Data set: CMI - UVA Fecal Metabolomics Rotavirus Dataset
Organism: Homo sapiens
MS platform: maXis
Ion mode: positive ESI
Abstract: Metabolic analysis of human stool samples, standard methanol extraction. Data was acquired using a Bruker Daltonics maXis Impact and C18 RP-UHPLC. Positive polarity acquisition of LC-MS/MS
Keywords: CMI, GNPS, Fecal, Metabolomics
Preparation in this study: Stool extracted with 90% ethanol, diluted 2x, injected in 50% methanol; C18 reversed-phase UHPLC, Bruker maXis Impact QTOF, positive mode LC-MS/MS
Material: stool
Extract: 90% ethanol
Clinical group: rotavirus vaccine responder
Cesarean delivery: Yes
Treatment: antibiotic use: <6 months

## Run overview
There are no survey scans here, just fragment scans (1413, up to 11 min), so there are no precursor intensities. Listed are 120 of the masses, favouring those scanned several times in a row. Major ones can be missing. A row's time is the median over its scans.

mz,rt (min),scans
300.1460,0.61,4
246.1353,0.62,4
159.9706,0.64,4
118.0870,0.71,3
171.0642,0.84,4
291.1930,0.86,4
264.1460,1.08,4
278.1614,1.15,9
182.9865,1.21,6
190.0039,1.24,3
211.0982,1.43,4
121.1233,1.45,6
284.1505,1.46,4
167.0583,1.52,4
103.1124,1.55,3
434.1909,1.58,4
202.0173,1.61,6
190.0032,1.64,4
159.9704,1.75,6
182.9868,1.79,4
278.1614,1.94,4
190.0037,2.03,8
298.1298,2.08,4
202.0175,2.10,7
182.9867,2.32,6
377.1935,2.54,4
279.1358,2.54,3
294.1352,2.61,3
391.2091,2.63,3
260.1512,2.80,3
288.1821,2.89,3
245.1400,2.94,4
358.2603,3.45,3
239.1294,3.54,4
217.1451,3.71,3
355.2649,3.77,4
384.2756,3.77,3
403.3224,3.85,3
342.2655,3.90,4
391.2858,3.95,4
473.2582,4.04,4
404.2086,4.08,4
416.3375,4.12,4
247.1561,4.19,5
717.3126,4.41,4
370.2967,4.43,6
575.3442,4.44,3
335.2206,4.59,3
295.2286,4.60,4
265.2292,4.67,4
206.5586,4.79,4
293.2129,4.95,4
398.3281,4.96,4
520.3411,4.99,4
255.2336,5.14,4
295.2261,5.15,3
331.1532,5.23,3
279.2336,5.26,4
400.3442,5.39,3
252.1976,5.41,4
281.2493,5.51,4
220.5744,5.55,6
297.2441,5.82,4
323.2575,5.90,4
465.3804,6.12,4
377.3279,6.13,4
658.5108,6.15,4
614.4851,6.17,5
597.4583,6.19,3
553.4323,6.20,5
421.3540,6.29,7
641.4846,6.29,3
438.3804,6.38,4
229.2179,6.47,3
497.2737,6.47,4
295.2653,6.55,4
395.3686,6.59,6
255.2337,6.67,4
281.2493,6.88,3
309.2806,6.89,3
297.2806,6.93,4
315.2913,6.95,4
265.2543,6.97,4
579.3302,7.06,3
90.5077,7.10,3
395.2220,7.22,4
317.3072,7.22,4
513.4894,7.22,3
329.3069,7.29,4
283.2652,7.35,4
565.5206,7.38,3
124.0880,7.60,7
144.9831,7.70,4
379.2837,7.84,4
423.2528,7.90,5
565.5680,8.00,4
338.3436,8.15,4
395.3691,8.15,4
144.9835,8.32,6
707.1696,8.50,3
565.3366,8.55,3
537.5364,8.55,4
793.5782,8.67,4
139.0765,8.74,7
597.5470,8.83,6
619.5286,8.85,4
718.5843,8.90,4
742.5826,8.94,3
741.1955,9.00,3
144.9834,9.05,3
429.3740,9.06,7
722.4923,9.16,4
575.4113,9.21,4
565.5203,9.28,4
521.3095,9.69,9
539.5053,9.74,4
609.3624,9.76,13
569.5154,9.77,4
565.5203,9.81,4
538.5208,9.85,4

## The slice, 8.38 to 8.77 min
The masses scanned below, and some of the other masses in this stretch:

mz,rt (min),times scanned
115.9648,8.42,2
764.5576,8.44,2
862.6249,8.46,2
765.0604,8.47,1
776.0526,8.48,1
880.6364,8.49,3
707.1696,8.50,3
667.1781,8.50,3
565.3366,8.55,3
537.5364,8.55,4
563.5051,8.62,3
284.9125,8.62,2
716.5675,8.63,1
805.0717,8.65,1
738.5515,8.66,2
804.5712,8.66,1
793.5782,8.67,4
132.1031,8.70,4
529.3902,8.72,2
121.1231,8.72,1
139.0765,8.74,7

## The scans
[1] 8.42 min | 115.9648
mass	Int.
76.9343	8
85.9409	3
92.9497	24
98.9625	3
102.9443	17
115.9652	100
Reads as inorganic or metal-containing ion. (p = 0.80)

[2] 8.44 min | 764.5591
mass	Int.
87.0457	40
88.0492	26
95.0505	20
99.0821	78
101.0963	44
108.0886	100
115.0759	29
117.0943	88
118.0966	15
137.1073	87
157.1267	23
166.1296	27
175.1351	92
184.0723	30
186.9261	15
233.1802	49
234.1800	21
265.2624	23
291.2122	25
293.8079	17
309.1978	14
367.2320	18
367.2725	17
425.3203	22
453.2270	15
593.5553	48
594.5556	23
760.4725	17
Low-mass fragments fit 99.0821 C6H11O+, 95.0505 C6H7O+, 87.0457 C4H7O2+.

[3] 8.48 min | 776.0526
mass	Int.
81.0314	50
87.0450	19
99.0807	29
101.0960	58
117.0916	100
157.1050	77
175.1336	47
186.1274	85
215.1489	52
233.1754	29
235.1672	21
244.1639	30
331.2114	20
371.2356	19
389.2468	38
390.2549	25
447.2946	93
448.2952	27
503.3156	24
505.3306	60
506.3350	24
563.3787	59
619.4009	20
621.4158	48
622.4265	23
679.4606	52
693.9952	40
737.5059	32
Low-mass fragments fit 87.0450 C4H7O2+.

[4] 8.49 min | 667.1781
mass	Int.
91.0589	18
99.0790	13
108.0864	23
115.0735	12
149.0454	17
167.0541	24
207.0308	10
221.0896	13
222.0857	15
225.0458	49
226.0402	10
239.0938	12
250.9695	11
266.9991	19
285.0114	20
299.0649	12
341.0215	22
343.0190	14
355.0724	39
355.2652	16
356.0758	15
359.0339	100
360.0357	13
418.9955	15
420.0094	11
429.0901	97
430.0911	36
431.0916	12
Reads as siloxane background ion. (p = 0.95)

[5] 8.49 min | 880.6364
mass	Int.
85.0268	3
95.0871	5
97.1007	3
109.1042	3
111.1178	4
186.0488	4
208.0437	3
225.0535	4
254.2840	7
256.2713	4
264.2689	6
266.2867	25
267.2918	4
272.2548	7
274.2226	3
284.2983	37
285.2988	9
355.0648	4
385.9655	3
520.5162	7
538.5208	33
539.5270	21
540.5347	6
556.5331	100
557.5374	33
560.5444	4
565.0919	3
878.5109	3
Mass differences fit C12H20O10 to 556.5331. Low-mass fragments fit 95.0871 C7H11+.

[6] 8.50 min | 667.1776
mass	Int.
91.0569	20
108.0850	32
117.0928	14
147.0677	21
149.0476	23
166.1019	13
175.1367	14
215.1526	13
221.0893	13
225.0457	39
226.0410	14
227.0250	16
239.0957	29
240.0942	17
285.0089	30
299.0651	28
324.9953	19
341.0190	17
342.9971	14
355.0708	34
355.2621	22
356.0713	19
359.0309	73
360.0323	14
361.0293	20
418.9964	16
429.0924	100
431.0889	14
Reads as siloxane background ion. (p = 0.95)

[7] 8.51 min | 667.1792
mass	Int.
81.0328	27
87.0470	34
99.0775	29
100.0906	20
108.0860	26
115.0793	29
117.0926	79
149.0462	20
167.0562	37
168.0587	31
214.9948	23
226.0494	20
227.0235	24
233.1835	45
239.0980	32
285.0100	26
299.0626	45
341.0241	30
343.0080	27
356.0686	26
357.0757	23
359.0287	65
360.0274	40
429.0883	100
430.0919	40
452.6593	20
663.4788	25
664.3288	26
Reads as siloxane background ion. This scan alone may not settle the call. (p = 0.93)

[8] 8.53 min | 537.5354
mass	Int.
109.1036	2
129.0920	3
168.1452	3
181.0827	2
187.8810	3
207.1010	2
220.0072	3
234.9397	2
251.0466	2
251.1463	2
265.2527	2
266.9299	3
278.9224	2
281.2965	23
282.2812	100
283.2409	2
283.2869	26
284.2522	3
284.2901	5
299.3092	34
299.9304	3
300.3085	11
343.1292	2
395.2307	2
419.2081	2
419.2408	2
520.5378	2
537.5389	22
[M+H]+ of C34H68N2O2; a weak lead is N-[2-(hexadecanoylamino)ethyl]hexadecanamide, CCCCCCCCCCCCCCCC(=O)NCCNC(=O)CCCCCCCCCCCCCCC or something close to it. (p = 0.65). Class: Fatty Acyls.
Fragment ions:
  281.2965 = C18H37N2+
  282.2812 = C18H36NO+
  299.3092 = C18H39N2O+
  537.5389 = precursor

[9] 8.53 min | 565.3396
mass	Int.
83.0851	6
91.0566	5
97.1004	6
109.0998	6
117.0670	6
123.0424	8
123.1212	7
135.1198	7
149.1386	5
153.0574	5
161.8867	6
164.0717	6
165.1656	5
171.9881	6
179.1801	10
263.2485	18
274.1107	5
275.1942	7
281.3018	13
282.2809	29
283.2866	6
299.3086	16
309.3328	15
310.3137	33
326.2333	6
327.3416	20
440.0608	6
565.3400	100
Low-mass fragments fit 165.1656 C12H21+, 83.0851 C6H11+.

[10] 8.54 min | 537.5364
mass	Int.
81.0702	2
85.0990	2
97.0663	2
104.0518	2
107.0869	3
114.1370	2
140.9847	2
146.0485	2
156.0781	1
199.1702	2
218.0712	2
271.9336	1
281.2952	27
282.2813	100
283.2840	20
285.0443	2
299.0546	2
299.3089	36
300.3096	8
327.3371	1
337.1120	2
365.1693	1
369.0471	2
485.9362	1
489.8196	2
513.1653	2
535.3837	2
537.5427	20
[M+H]+ of C34H68N2O2; a weak lead is N-[2-(hexadecanoylamino)ethyl]hexadecanamide, CCCCCCCCCCCCCCCC(=O)NCCNC(=O)CCCCCCCCCCCCCCC or something close to it. (p = 0.66). Class: Fatty Acyls.
Fragment ions:
  281.2952 = C18H37N2+
  282.2813 = C18H36NO+
  299.3089 = C18H39N2O+
  537.5427 = precursor

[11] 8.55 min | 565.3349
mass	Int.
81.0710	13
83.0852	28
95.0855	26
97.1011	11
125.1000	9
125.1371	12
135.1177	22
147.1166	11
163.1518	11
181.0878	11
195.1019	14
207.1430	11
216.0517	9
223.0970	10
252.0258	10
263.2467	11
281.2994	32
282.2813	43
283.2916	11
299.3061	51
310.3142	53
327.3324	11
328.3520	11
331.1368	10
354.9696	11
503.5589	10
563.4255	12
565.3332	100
Low-mass fragments fit 135.1177 C10H15+, 97.1011 C7H13+, 83.0852 C6H11+, 81.0710 C6H9+.

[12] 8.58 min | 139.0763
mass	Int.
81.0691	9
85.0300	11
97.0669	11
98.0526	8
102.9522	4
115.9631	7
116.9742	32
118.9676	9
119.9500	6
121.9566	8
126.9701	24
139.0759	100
Ion C8H11O2+, likely [M+H]+ of C8H10O2; structure open.

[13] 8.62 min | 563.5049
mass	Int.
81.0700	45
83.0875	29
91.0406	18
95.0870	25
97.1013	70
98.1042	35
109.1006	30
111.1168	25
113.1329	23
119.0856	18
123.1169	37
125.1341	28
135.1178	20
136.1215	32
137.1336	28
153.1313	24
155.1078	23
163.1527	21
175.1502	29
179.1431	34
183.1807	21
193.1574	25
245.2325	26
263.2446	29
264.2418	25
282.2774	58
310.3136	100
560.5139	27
Tentative composition C36H67O4+. This scan alone may not settle the call. Some main peaks are unassigned, so the spectrum may be mixed.

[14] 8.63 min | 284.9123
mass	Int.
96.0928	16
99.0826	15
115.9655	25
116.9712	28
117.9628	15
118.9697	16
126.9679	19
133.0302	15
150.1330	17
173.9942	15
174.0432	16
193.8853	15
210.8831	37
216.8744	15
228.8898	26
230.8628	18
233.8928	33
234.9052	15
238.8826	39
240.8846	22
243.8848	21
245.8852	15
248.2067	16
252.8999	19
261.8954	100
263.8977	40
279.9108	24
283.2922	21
Reads as inorganic or metal-containing ion. This scan alone may not settle the call. (p = 0.78)

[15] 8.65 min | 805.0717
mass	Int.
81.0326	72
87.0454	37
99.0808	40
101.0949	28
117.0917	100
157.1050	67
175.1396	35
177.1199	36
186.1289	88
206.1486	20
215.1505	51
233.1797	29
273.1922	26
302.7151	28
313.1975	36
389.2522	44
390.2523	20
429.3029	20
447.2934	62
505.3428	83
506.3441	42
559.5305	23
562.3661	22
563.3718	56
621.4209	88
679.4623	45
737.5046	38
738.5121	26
Low-mass fragments fit 87.0454 C4H7O2+.

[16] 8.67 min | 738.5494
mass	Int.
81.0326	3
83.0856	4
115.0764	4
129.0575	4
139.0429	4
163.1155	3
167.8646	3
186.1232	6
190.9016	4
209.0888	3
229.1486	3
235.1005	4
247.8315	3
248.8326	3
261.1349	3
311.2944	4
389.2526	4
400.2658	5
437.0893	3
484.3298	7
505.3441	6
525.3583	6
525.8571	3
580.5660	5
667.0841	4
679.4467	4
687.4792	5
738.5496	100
Tentative composition C40H77NNaO9+. Another ion of the same compound would help confirm this.

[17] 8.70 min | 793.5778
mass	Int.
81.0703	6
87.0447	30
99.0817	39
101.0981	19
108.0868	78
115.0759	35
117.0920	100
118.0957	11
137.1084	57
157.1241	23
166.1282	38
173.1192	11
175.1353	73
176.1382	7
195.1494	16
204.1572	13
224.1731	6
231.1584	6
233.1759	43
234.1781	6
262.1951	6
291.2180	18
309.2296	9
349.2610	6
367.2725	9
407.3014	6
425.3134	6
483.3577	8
Low-mass fragments fit 157.1241 C9H17O2+, 137.1084 C8H13N2+, 101.0981 C6H13O+, 87.0447 C4H7O2+, 81.0703 C6H9+.

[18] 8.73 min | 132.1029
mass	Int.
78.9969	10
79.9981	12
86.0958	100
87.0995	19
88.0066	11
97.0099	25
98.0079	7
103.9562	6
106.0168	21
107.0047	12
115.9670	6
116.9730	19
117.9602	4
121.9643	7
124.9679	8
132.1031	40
Composition C6H14NO2+; not identified further. This scan alone may not settle the call.

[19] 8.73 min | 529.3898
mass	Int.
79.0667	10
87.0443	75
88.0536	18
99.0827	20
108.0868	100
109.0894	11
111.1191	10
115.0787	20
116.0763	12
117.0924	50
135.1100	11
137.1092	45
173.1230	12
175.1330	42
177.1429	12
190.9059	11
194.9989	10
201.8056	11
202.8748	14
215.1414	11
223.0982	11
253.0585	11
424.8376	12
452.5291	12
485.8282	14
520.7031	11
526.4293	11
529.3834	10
Low-mass fragments fit 137.1092 C8H13N2+, 87.0443 C4H7O2+.

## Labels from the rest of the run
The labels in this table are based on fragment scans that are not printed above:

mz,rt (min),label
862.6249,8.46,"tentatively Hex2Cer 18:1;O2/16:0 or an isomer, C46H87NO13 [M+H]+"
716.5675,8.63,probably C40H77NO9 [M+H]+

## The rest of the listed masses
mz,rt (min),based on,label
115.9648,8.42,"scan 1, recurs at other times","probably an inorganic or metal-containing ion (perhaps background, or a peak's tail)"
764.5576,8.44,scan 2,unknown
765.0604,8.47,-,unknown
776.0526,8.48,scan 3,unknown
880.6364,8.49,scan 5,unknown
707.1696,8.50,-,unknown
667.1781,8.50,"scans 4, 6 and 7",probably a siloxane background ion
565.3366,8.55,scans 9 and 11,unknown
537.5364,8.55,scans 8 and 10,"tentatively N-[2-(hexadecanoylamino)ethyl]hexadecanamide or an isomer, C34H68N2O2 [M+H]+, usually a lab contaminant"
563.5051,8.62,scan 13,tentatively C36H67O4+ (the spectrum may be mixed)
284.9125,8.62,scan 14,probably an inorganic or metal-containing ion
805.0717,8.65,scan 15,unknown
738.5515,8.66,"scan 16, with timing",probably [M+Na]+ of the molecule that gives 716.5675 (C40H77NO9)
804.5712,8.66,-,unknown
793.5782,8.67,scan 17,unknown
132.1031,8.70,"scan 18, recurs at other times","probably C6H14NO2+ (perhaps background, or a peak's tail)"
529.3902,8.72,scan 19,unknown
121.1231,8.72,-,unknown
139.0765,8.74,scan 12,probably C8H10O2 [M+H]+

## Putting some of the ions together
- At 8.63 min, 2 masses probably come from one molecule, C40H77NO9: 716.5675 [M+H]+ and 738.5515 [M+Na]+.